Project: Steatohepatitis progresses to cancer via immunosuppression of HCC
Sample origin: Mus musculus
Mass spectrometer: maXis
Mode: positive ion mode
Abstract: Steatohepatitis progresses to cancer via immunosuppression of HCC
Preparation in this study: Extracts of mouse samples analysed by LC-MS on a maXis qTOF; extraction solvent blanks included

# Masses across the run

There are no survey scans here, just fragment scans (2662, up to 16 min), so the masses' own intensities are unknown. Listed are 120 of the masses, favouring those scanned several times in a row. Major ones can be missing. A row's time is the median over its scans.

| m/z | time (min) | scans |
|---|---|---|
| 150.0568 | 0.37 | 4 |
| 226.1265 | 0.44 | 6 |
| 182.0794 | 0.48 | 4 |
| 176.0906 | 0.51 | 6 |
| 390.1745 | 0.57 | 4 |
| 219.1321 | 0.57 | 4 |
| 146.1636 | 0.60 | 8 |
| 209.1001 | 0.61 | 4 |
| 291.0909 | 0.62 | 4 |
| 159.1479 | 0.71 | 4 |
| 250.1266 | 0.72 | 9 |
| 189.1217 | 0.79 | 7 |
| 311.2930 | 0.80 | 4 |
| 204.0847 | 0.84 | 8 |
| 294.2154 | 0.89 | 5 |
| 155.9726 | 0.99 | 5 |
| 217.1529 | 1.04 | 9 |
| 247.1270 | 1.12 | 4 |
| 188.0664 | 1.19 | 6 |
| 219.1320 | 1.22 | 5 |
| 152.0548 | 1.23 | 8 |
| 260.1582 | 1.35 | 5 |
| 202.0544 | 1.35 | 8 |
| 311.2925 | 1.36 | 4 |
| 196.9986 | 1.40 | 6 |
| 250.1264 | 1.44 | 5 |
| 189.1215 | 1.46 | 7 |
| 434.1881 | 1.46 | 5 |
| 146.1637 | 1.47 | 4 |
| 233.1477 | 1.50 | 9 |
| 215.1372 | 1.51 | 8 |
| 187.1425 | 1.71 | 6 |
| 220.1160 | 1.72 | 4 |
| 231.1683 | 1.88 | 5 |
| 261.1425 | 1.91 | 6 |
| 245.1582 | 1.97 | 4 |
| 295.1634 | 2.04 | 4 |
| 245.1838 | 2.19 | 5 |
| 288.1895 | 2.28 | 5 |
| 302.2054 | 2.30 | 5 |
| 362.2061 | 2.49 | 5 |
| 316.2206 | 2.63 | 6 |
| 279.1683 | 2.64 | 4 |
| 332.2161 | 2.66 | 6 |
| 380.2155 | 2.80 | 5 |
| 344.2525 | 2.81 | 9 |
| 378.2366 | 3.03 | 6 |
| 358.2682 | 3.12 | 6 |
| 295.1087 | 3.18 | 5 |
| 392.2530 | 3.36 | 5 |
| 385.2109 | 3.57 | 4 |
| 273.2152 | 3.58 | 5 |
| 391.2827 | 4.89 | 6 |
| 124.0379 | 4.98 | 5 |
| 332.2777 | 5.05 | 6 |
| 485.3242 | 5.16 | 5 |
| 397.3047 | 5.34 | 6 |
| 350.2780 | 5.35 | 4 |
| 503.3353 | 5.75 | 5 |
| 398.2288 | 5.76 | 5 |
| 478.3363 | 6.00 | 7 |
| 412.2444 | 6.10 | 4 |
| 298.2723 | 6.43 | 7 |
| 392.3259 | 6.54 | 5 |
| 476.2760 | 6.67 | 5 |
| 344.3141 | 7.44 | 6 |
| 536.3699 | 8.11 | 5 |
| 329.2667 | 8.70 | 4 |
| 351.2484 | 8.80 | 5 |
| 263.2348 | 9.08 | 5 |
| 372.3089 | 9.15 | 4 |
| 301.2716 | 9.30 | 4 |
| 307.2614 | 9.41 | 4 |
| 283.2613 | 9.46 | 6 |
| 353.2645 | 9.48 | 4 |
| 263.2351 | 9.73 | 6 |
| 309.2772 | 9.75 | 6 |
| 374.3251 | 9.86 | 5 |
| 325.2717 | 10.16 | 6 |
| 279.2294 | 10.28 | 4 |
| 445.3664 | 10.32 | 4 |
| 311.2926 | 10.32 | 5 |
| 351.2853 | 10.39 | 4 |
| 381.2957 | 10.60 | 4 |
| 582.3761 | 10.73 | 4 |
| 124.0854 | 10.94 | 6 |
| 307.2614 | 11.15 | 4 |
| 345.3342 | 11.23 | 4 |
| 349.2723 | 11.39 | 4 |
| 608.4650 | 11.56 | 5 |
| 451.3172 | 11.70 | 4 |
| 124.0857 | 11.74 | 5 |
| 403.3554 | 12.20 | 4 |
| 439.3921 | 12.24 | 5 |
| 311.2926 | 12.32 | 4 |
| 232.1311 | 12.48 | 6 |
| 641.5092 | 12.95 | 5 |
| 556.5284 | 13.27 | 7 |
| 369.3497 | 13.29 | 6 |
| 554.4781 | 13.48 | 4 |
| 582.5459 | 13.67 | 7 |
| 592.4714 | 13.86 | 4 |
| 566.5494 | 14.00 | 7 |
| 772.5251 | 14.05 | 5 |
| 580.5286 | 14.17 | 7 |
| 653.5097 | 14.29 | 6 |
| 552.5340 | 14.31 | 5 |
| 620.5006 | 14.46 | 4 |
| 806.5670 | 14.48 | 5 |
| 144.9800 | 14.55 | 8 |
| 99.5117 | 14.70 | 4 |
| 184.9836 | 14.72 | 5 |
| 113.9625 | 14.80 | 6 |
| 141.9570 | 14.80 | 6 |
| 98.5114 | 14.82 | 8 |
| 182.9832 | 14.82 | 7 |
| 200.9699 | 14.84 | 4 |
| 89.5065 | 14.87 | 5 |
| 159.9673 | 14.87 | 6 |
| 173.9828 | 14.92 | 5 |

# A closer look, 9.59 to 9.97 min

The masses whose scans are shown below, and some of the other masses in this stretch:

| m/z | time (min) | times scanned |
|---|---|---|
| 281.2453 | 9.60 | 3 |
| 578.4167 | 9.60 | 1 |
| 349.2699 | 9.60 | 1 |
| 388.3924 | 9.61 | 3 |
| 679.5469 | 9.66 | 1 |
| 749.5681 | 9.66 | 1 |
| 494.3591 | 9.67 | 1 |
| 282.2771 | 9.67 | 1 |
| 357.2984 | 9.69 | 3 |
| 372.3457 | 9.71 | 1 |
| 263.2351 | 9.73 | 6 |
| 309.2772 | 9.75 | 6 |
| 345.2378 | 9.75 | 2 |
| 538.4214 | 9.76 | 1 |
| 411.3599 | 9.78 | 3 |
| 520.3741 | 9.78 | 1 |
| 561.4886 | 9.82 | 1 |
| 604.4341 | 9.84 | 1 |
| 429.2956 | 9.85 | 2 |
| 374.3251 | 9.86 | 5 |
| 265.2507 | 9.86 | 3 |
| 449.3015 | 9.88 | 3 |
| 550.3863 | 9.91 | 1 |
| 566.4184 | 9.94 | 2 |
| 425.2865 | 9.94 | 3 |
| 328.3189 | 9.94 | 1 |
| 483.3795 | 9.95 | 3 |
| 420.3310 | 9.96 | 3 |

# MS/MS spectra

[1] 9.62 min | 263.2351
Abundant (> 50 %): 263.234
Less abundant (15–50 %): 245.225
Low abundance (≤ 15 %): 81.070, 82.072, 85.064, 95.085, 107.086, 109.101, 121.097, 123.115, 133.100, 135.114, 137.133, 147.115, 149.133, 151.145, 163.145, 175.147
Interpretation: Composition C18H31O+; not identified further.
Annotated peaks:
  m/z 81.070 C6H9+ loss of C12H22O
  m/z 85.064 C5H9O+ loss of C13H22
  m/z 95.085 C7H11+ loss of C11H20O
  m/z 109.101 C8H13+ loss of C10H18O
  m/z 123.115 C9H15+ loss of C9H16O
  m/z 133.100 C10H13+ loss of C8H18O
  m/z 135.114 C10H15+ loss of C8H16O
  m/z 137.133 C10H17+ loss of C8H14O
  m/z 147.115 C11H15+ loss of C7H16O
  m/z 149.133 C11H17+ loss of C7H14O
  m/z 151.145 C11H19+ loss of C7H12O
  m/z 163.145 C12H19+ loss of C6H12O
  m/z 175.147 C13H19+ loss of C5H12O
  m/z 245.225 C18H29+ loss of H2O
  m/z 263.234 C18H31O+ (precursor)

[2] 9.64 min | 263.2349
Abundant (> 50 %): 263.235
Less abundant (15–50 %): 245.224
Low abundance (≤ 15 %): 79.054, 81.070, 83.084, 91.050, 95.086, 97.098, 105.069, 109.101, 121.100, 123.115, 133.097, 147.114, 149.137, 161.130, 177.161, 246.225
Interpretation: Composition C18H31O+; not identified further. Class: Fatty Acyls.
Annotated peaks:
  m/z 79.054 C6H7+ loss of C12H24O
  m/z 81.070 C6H9+ loss of C12H22O
  m/z 83.084 C6H11+ loss of C12H20O
  m/z 95.086 C7H11+ loss of C11H20O
  m/z 105.069 C8H9+ loss of C10H22O
  m/z 109.101 C8H13+ loss of C10H18O
  m/z 121.100 C9H13+ loss of C9H18O
  m/z 123.115 C9H15+ loss of C9H16O
  m/z 147.114 C11H15+ loss of C7H16O
  m/z 161.130 C12H17+ loss of C6H14O
  m/z 177.161 C13H21+ loss of C5H10O
  m/z 245.224 C18H29+ loss of H2O
  m/z 263.235 C18H31O+ (precursor)

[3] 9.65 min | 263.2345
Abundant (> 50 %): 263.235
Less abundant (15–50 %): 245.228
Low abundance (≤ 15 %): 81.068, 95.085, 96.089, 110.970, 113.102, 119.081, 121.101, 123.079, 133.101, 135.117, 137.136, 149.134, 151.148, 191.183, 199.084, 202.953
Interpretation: Composition C18H31O+; not identified further.

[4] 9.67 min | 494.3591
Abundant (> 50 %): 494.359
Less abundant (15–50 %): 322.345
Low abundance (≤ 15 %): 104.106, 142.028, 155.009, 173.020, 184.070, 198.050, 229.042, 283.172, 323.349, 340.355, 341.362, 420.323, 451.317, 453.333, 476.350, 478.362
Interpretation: [M+H]+ of C25H52NO6P. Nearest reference: LPE O-20:1; the fit is partial. Compound class: ether lysophosphatidylethanolamine.
Annotated peaks:
  m/z 155.009 C3H8O5P+
  m/z 198.050 C5H13NO5P+
  m/z 322.345 C22H44N+ loss of C3H9O6P
  m/z 340.355 C22H46NO+ loss of C3H7O5P
  m/z 420.323 C22H47NO4P+ loss of C3H6O2
  m/z 476.350 C25H51NO5P+ loss of H2O
  m/z 494.359 C25H53NO6P+ (precursor)

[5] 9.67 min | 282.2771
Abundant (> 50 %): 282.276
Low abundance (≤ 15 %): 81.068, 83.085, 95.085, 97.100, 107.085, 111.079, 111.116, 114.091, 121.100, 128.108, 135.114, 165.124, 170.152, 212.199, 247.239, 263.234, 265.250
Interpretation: Tentatively the lipid FA 18:1 amide (C18H35NO, [M+H]+).
Annotated peaks:
  m/z 81.068 C6H9+
  m/z 83.085 C6H11+ loss of C12H25NO
  m/z 95.085 C7H11+ loss of C11H25NO
  m/z 97.100 C7H13+ loss of C11H23NO
  m/z 107.085 C8H11+
  m/z 111.079 C7H11O+ loss of C11H25N
  m/z 111.116 C8H15+ loss of C10H21NO
  m/z 114.091 C6H12NO+ loss of C12H24
  m/z 121.100 C9H13+
  m/z 135.114 C10H15+
  m/z 170.152 C10H20NO+ loss of C8H16
  m/z 212.199 C13H26NO+ loss of C5H10
  m/z 247.239 C18H31+ loss of H2O + NH3
  m/z 265.250 C18H33O+ loss of NH3
  m/z 282.276 C18H36NO+ (precursor)

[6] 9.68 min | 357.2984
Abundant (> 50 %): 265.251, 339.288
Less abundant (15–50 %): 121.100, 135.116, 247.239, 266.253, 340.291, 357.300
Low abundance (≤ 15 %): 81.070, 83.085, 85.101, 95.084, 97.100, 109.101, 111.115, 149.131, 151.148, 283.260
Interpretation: Lipid MG 18:1 (C21H40O4, [M+H]+), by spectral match. Belongs to monoacylglycerol.
Annotated peaks:
  m/z 81.070 C6H9+
  m/z 83.085 C6H11+
  m/z 85.101 C6H13+
  m/z 95.084 C7H11+
  m/z 97.100 C7H13+
  m/z 109.101 C8H13+
  m/z 111.115 C8H15+
  m/z 121.100 C9H13+
  m/z 135.116 C10H15+
  m/z 149.131 C11H17+
  m/z 151.148 C11H19+
  m/z 247.239 C18H31+
  m/z 265.251 C18H33O+ loss of C3H8O3
  m/z 283.260 C18H35O2+ loss of C3H6O2
  m/z 339.288 C21H39O3+ loss of H2O
  m/z 357.300 C21H41O4+ (precursor)

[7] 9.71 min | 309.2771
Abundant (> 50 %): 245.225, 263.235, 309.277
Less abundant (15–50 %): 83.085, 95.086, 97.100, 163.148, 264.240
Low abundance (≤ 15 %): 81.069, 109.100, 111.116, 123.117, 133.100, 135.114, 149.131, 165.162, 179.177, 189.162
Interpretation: C20H36O2, seen as [M+H]+: FA 18:2 ethyl ester. The chain is known only by its carbons and double bonds. Belongs to fatty acid ester.
Annotated peaks:
  m/z 81.069 C6H9+
  m/z 83.085 C6H11+
  m/z 95.086 C7H11+
  m/z 97.100 C7H13+
  m/z 109.100 C8H13+
  m/z 111.116 C8H15+ loss of C12H22O2
  m/z 123.117 C9H15+ loss of C11H22O2
  m/z 133.100 C10H13+
  m/z 149.131 C11H17+ loss of C9H20O2
  m/z 163.148 C12H19+ loss of C8H18O2
  m/z 165.162 C12H21+ loss of C8H16O2
  m/z 179.177 C13H23+ loss of C7H14O2
  m/z 245.225 C18H29+
  m/z 263.235 C18H31O+ loss of C2H6O
  m/z 309.277 C20H37O2+ (precursor)

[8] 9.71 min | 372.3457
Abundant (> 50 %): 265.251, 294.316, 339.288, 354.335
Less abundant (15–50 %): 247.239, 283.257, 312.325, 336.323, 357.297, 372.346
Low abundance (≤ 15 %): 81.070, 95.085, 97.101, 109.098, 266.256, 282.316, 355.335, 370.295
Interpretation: C22H46NO3+; most likely C22H45NO3 as [M+H]+. No structure assigned.
Annotated peaks:
  m/z 81.070 C6H9+
  m/z 95.085 C7H11+
  m/z 97.101 C7H13+
  m/z 282.316 C19H40N+ loss of C3H6O3
  m/z 294.316 C20H40N+ loss of C2H6O3
  m/z 312.325 C20H42NO+ loss of C2H4O2
  m/z 336.323 C22H42NO+ loss of 2 H2O
  m/z 354.335 C22H44NO2+ loss of H2O
  m/z 372.346 C22H46NO3+ (precursor)

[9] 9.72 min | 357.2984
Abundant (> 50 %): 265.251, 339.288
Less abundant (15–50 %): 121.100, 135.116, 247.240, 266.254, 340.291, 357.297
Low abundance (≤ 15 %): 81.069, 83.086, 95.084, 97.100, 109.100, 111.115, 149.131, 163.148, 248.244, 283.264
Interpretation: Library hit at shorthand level: MG 18:1 | C21H40O4 | [M+H]+. The chain is known only by its carbons and double bonds.
Annotated peaks:
  m/z 81.069 C6H9+
  m/z 83.086 C6H11+
  m/z 95.084 C7H11+
  m/z 97.100 C7H13+
  m/z 109.100 C8H13+
  m/z 111.115 C8H15+
  m/z 121.100 C9H13+
  m/z 135.116 C10H15+
  m/z 149.131 C11H17+
  m/z 163.148 C12H19+
  m/z 247.240 C18H31+
  m/z 265.251 C18H33O+ loss of C3H8O3
  m/z 283.264 C18H35O2+ loss of C3H6O2
  m/z 339.288 C21H39O3+ loss of H2O
  m/z 357.297 C21H41O4+ (precursor)

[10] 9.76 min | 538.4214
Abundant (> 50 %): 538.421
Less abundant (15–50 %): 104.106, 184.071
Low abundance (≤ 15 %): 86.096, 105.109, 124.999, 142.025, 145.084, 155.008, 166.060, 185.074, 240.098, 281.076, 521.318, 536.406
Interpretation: Tentatively the lipid LPC O-20:0 (C28H60NO6P, [M+H]+).
Annotated peaks:
  m/z 86.096 C5H12N+
  m/z 104.106 C5H14NO+
  m/z 124.999 C2H6O4P+
  m/z 145.084 C7H13O3+
  m/z 166.060 C5H13NO3P+
  m/z 184.071 C5H15NO4P+
  m/z 538.421 C28H61NO6P+ (precursor)

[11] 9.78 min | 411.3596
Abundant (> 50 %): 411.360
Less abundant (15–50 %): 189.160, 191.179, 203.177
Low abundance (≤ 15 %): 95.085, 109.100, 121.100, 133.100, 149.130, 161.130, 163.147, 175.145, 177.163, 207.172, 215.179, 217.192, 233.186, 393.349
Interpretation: C29H47O+; most likely C29H46O as [M+H]+. No structure assigned. Class: Prenol lipids.
Annotated peaks:
  m/z 95.085 C7H11+
  m/z 109.100 C8H13+
  m/z 121.100 C9H13+
  m/z 133.100 C10H13+
  m/z 149.130 C11H17+
  m/z 161.130 C12H17+
  m/z 163.147 C12H19+
  m/z 177.163 C13H21+
  m/z 189.160 C14H21+
  m/z 191.179 C14H23+
  m/z 203.177 C15H23+
  m/z 207.172 C14H23O+
  m/z 215.179 C16H23+ loss of C13H24O
  m/z 217.192 C16H25+ loss of C13H22O
  m/z 233.186 C16H25O+ loss of C13H22
  m/z 393.349 C29H45+ loss of H2O
  m/z 411.360 C29H47O+ (precursor)
Structure candidates for C29H46O [M+H]+, most likely first:
  CC1(C)CCC2CCC3(C)C(=CCC4C5(C)CCC(=O)C(C)(C)C5CCC43C)C2C1 (29%)
  CC1CCC2(C)CCC3(C)C(=CCC4C5(C)CCC(=O)C(C)C5CCC43C)C2C1C (3%)
  none of these (68%)

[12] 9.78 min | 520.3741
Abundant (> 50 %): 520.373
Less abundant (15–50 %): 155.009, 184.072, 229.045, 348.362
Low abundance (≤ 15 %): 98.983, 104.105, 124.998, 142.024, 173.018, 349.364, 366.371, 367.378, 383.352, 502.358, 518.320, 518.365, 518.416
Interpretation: Best ion formula, uncertain: C27H55NO6P+. Class: Glycerophospholipids.
Annotated peaks:
  m/z 98.983 H4O4P+
  m/z 104.105 C5H14NO+
  m/z 124.998 C2H6O4P+
  m/z 142.024 C2H9NO4P+
  m/z 155.009 C3H8O5P+
  m/z 173.018 C3H10O6P+
  m/z 184.072 C5H15NO4P+
  m/z 348.362 C24H46N+ loss of C3H9O6P
  m/z 366.371 C24H48NO+ loss of C3H7O5P
  m/z 383.352 C24H47O3+ loss of C3H8NO3P
  m/z 502.358 C27H53NO5P+ loss of H2O
  m/z 520.373 C27H55NO6P+ (precursor)

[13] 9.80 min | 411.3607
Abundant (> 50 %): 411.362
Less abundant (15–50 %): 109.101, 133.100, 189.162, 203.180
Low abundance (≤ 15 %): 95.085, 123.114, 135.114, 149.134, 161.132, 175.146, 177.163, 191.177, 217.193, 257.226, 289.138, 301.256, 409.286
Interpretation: Best ion formula, uncertain: C29H47O+.
Annotated peaks:
  m/z 95.085 C7H11+
  m/z 109.101 C8H13+
  m/z 123.114 C9H15+
  m/z 133.100 C10H13+
  m/z 135.114 C10H15+
  m/z 161.132 C12H17+
  m/z 175.146 C13H19+
  m/z 177.163 C13H21+
  m/z 189.162 C14H21+
  m/z 191.177 C14H23+
  m/z 203.180 C15H23+
  m/z 217.193 C16H25+ loss of C13H22O
  m/z 257.226 C19H29+ loss of C10H18O
  m/z 411.362 C29H47O+ (precursor)

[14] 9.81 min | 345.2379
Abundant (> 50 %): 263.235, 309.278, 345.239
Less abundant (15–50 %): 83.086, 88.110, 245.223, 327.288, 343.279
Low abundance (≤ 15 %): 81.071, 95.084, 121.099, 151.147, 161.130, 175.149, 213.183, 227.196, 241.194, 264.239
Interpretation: Composition C20H34NaO3+; not identified further. Another ion of the same compound would help confirm this.
Annotated peaks:
  m/z 81.071 C6H9+
  m/z 83.086 C6H11+
  m/z 151.147 C11H19+ loss of C9H15NaO3
  m/z 175.149 C13H19+ loss of C7H15NaO3
  m/z 213.183 C13H25O2+ loss of C7H9NaO
  m/z 241.194 C18H25+
  m/z 345.239 C20H34NaO3+ (precursor)

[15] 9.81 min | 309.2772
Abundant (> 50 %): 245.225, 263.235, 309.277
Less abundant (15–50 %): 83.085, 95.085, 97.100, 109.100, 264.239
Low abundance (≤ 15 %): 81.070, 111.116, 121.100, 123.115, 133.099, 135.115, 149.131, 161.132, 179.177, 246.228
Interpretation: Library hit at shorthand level: FA 18:2 ethyl ester | C20H36O2 | [M+H]+. (fatty acid ester).
Annotated peaks:
  m/z 81.070 C6H9+
  m/z 83.085 C6H11+
  m/z 95.085 C7H11+
  m/z 97.100 C7H13+
  m/z 109.100 C8H13+
  m/z 111.116 C8H15+ loss of C12H22O2
  m/z 121.100 C9H13+ loss of C11H24O2
  m/z 123.115 C9H15+ loss of C11H22O2
  m/z 133.099 C10H13+
  m/z 135.115 C10H15+ loss of C10H22O2
  m/z 149.131 C11H17+ loss of C9H20O2
  m/z 161.132 C12H17+
  m/z 179.177 C13H23+ loss of C7H14O2
  m/z 245.225 C18H29+
  m/z 263.235 C18H31O+ loss of C2H6O
  m/z 309.277 C20H37O2+ (precursor)

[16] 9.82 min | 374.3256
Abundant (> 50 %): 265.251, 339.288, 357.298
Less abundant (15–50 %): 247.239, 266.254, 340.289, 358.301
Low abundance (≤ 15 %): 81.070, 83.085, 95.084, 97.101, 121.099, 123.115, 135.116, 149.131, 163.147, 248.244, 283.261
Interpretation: [M+NH4]+ of MG 18:1, C21H40O4.
Annotated peaks:
  m/z 81.070 C6H9+
  m/z 83.085 C6H11+
  m/z 95.084 C7H11+
  m/z 97.101 C7H13+
  m/z 121.099 C9H13+
  m/z 135.116 C10H15+
  m/z 149.131 C11H17+
  m/z 247.239 C18H31+
  m/z 265.251 C18H33O+
  m/z 283.261 C18H35O2+ loss of C3H9NO2
  m/z 339.288 C21H39O3+ loss of H2O + NH3
  m/z 357.298 C21H41O4+ loss of NH3

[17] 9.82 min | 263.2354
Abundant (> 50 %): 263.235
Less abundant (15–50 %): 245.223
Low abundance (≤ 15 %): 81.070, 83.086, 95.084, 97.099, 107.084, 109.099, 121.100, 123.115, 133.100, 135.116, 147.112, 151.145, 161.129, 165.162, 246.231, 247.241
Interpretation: Composition C18H31O+; not identified further. Class: Fatty Acyls. Possibly formed in the source.
Annotated peaks:
  m/z 81.070 C6H9+ loss of C12H22O
  m/z 83.086 C6H11+ loss of C12H20O
  m/z 95.084 C7H11+ loss of C11H20O
  m/z 97.099 C7H13+ loss of C11H18O
  m/z 107.084 C8H11+ loss of C10H20O
  m/z 109.099 C8H13+ loss of C10H18O
  m/z 121.100 C9H13+ loss of C9H18O
  m/z 123.115 C9H15+ loss of C9H16O
  m/z 133.100 C10H13+ loss of C8H18O
  m/z 135.116 C10H15+ loss of C8H16O
  m/z 151.145 C11H19+ loss of C7H12O
  m/z 165.162 C12H21+ loss of C6H10O
  m/z 245.223 C18H29+ loss of H2O
  m/z 263.235 C18H31O+ (precursor)

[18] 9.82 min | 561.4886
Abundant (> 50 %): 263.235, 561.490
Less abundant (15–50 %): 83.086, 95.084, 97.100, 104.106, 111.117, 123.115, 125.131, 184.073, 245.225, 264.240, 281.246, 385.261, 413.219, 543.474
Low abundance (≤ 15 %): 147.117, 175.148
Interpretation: Mass differences fit H2O to 543.474. Low-mass fragments fit 125.131 C9H17+, 111.117 C8H15+, 104.106 C5H14NO+, 97.100 C7H13+, 83.086 C6H11+. Commonly read as 104.106 (choline), though other structures fit.

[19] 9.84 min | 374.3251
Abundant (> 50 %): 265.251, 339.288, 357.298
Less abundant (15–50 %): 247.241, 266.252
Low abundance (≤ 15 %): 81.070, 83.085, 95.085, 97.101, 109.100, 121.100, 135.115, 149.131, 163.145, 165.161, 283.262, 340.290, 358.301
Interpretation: [M+NH4]+ of MG 18:1, C21H40O4.
Annotated peaks:
  m/z 81.070 C6H9+
  m/z 83.085 C6H11+
  m/z 95.085 C7H11+
  m/z 97.101 C7H13+
  m/z 109.100 C8H13+
  m/z 121.100 C9H13+
  m/z 135.115 C10H15+
  m/z 149.131 C11H17+
  m/z 163.145 C12H19+
  m/z 165.161 C12H21+
  m/z 247.241 C18H31+
  m/z 265.251 C18H33O+
  m/z 283.262 C18H35O2+ loss of C3H9NO2
  m/z 339.288 C21H39O3+ loss of H2O + NH3
  m/z 357.298 C21H41O4+ loss of NH3

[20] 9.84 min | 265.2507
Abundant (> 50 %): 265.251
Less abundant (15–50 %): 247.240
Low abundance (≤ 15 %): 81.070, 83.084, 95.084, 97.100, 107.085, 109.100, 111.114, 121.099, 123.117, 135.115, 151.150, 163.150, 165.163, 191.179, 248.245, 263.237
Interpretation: Composition C18H33O+; not identified further. Class: Fatty Acyls. Possibly formed in the source.
Annotated peaks:
  m/z 81.070 C6H9+ loss of C12H24O
  m/z 83.084 C6H11+ loss of C12H22O
  m/z 95.084 C7H11+ loss of C11H22O
  m/z 97.100 C7H13+ loss of C11H20O
  m/z 107.085 C8H11+ loss of C10H22O
  m/z 109.100 C8H13+ loss of C10H20O
  m/z 111.114 C8H15+ loss of C10H18O
  m/z 121.099 C9H13+ loss of C9H20O
  m/z 123.117 C9H15+ loss of C9H18O
  m/z 135.115 C10H15+ loss of C8H18O
  m/z 165.163 C12H21+ loss of C6H12O
  m/z 191.179 C14H23+ loss of C4H10O
  m/z 247.240 C18H31+ loss of H2O
  m/z 265.251 C18H33O+ (precursor)

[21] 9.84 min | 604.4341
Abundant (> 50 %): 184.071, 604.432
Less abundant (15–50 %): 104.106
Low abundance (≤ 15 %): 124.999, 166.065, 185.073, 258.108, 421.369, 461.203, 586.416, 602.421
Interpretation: Level 3: LPC 24:2 | C32H62NO7P | [M+H]+. Double-bond position and branching are not determined.
Annotated peaks:
  m/z 104.106 C5H14NO+
  m/z 124.999 C2H6O4P+
  m/z 184.071 C5H15NO4P+
  m/z 604.432 C32H63NO7P+ (precursor)

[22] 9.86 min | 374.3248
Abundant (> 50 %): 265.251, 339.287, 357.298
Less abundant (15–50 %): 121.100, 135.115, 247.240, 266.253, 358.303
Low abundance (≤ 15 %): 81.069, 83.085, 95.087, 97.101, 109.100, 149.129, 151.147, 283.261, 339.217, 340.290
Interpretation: [M+NH4]+ of MG 18:1, C21H40O4.
Annotated peaks:
  m/z 81.069 C6H9+
  m/z 83.085 C6H11+
  m/z 97.101 C7H13+
  m/z 109.100 C8H13+
  m/z 121.100 C9H13+
  m/z 135.115 C10H15+
  m/z 151.147 C11H19+
  m/z 247.240 C18H31+
  m/z 265.251 C18H33O+
  m/z 283.261 C18H35O2+ loss of C3H9NO2
  m/z 339.287 C21H39O3+ loss of H2O + NH3
  m/z 357.298 C21H41O4+ loss of NH3

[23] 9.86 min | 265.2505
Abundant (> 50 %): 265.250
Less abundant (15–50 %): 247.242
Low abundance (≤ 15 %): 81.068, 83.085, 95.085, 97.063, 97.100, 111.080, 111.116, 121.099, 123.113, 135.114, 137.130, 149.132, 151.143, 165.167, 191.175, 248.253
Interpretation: Composition C18H33O+; not identified further. Class: Fatty Acyls. Possibly formed in the source.
Annotated peaks:
  m/z 81.068 C6H9+ loss of C12H24O
  m/z 83.085 C6H11+ loss of C12H22O
  m/z 95.085 C7H11+ loss of C11H22O
  m/z 97.063 C6H9O+ loss of C12H24
  m/z 97.100 C7H13+ loss of C11H20O
  m/z 111.080 C7H11O+ loss of C11H22
  m/z 111.116 C8H15+ loss of C10H18O
  m/z 121.099 C9H13+ loss of C9H20O
  m/z 135.114 C10H15+ loss of C8H18O
  m/z 137.130 C10H17+ loss of C8H16O
  m/z 149.132 C11H17+ loss of C7H16O
  m/z 247.242 C18H31+ loss of H2O
  m/z 265.250 C18H33O+ (precursor)

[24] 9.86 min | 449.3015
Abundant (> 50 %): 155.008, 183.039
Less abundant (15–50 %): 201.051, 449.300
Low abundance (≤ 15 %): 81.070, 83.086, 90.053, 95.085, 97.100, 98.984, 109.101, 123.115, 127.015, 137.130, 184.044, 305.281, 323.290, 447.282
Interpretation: Best ion formula, uncertain: C23H46O6P+.
Annotated peaks:
  m/z 83.086 C6H11+
  m/z 95.085 C7H11+
  m/z 97.100 C7H13+
  m/z 98.984 H4O4P+
  m/z 123.115 C9H15+
  m/z 127.015 C2H8O4P+
  m/z 155.008 C3H8O5P+
  m/z 183.039 C5H12O5P+
  m/z 305.281 C21H37O+
  m/z 449.300 C23H46O6P+ (precursor)
Structure candidates for C23H45O6P [M+H]+, most likely first:
  CCCCCC=CCC=CCCCCCCCCOCC(O)COP(=O)(O)OCC (in silico) (10%)
  CCCCCCCCC=CCCCCCCCC1OCC(COP(=O)(OC)OC)O1 (5%)
  none of these (85%)

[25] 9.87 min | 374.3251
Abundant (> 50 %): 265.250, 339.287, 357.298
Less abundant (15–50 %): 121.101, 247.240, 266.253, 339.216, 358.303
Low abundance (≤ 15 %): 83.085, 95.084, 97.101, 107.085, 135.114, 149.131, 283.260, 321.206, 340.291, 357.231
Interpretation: [M+NH4]+ of MG 18:1, C21H40O4.
Annotated peaks:
  m/z 83.085 C6H11+
  m/z 95.084 C7H11+
  m/z 97.101 C7H13+
  m/z 107.085 C8H11+
  m/z 121.101 C9H13+
  m/z 135.114 C10H15+
  m/z 149.131 C11H17+
  m/z 247.240 C18H31+
  m/z 265.250 C18H33O+
  m/z 283.260 C18H35O2+ loss of C3H9NO2
  m/z 339.287 C21H39O3+ loss of H2O + NH3
  m/z 357.298 C21H41O4+ loss of NH3

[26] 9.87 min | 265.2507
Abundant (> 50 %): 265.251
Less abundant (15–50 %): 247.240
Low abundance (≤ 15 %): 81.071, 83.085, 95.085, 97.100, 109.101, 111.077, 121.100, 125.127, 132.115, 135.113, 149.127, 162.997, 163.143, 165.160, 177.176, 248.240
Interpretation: Composition C18H33O+; not identified further. Possibly formed in the source.
Annotated peaks:
  m/z 81.071 C6H9+ loss of C12H24O
  m/z 83.085 C6H11+ loss of C12H22O
  m/z 95.085 C7H11+ loss of C11H22O
  m/z 97.100 C7H13+ loss of C11H20O
  m/z 109.101 C8H13+ loss of C10H20O
  m/z 121.100 C9H13+ loss of C9H20O
  m/z 247.240 C18H31+ loss of H2O
  m/z 265.251 C18H33O+ (precursor)

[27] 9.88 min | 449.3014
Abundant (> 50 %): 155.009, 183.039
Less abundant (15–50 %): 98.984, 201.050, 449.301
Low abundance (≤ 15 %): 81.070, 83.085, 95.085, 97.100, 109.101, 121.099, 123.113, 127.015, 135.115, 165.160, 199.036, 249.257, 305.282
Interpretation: Best ion formula, uncertain: C23H46O6P+.
Annotated peaks:
  m/z 81.070 C6H9+
  m/z 83.085 C6H11+
  m/z 95.085 C7H11+
  m/z 97.100 C7H13+
  m/z 98.984 H4O4P+
  m/z 109.101 C8H13+
  m/z 127.015 C2H8O4P+
  m/z 155.009 C3H8O5P+
  m/z 183.039 C5H12O5P+
  m/z 201.050 C5H14O6P+
  m/z 449.301 C23H46O6P+ (precursor)
Structure candidates for C23H45O6P [M+H]+, most likely first:
  CCCCCC=CCC=CCCCCCCCCOCC(O)COP(=O)(O)OCC (in silico) (10%)
  CCCCCCCCC=CCCCCCCCC1OCC(COP(=O)(OC)OC)O1 (5%)
  none of these (85%)

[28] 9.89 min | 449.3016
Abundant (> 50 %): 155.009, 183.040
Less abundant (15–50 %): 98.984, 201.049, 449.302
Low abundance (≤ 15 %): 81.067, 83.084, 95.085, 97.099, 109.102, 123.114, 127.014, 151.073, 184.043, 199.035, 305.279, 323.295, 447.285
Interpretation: Best ion formula, uncertain: C23H46O6P+.
Annotated peaks:
  m/z 95.085 C7H11+
  m/z 98.984 H4O4P+
  m/z 109.102 C8H13+
  m/z 123.114 C9H15+
  m/z 127.014 C2H8O4P+
  m/z 155.009 C3H8O5P+
  m/z 183.040 C5H12O5P+
  m/z 201.049 C5H14O6P+
  m/z 305.279 C21H37O+
  m/z 323.295 C21H39O2+ loss of C2H7O4P
  m/z 449.302 C23H46O6P+ (precursor)
Structure candidates for C23H45O6P [M+H]+, most likely first:
  CCCCCC=CCC=CCCCCCCCCOCC(O)COP(=O)(O)OCC (in silico) (10%)
  CCCCCCCCC=CCCCCCCCC1OCC(COP(=O)(OC)OC)O1 (5%)
  none of these (85%)

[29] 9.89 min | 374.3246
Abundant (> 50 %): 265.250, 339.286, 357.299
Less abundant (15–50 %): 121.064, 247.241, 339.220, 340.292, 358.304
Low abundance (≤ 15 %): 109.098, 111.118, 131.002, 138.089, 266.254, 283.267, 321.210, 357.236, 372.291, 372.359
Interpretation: Probably MG 18:1, C21H40O4, as [M+NH4]+.
Annotated peaks:
  m/z 121.064 C8H9O+
  m/z 247.241 C18H31+
  m/z 265.250 C18H33O+
  m/z 339.286 C21H39O3+ loss of H2O + NH3
  m/z 357.299 C21H41O4+ loss of NH3

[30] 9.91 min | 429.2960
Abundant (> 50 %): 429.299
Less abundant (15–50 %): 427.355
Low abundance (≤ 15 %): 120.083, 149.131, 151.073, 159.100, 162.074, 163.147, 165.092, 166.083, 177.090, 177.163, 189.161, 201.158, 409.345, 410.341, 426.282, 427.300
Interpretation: Low-mass fragments fit 163.147 C12H19+.

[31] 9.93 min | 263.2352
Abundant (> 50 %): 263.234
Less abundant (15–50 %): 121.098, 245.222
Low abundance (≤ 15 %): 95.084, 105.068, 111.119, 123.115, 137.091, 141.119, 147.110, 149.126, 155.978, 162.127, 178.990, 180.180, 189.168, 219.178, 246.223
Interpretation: Composition C18H31O+; not identified further.

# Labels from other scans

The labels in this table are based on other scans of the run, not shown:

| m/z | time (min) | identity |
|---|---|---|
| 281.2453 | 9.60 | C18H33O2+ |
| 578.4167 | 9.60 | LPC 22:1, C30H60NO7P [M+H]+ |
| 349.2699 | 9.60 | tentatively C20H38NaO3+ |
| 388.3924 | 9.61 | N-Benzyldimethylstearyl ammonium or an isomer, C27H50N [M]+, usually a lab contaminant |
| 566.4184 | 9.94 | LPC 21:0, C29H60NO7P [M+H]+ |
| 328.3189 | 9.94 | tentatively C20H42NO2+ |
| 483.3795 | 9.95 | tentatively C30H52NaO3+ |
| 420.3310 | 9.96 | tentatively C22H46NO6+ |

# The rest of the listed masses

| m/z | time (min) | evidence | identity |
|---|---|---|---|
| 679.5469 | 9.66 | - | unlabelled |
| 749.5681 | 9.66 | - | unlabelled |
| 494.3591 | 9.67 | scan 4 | tentatively LPE O-20:1 or an isomer, C25H52NO6P [M+H]+ |
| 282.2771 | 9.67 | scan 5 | tentatively FA 18:1 amide, C18H35NO [M+H]+, usually a lab contaminant |
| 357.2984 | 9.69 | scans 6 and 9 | putatively MG 18:1, C21H40O4 [M+H]+ |
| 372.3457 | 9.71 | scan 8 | probably C22H45NO3 [M+H]+ |
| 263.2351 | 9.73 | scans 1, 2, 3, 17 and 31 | C18H31O+ |
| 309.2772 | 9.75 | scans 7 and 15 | putatively FA 18:2 ethyl ester, C20H36O2 [M+H]+ |
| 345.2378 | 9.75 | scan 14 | probably C20H34NaO3+ |
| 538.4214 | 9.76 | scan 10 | tentatively LPC O-20:0, C28H60NO6P [M+H]+ |
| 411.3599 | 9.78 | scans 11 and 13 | probably C29H46O [M+H]+ |
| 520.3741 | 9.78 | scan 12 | tentatively C27H55NO6P+ |
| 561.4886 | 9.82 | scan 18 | unlabelled |
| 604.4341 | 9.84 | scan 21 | LPC 24:2, C32H62NO7P [M+H]+ |
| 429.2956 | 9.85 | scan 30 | unlabelled |
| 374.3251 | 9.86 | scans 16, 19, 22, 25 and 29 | MG 18:1, C21H40O4 [M+NH4]+ |
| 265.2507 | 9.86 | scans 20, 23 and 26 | C18H33O+ |
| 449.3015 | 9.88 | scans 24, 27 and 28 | tentatively C23H46O6P+ |
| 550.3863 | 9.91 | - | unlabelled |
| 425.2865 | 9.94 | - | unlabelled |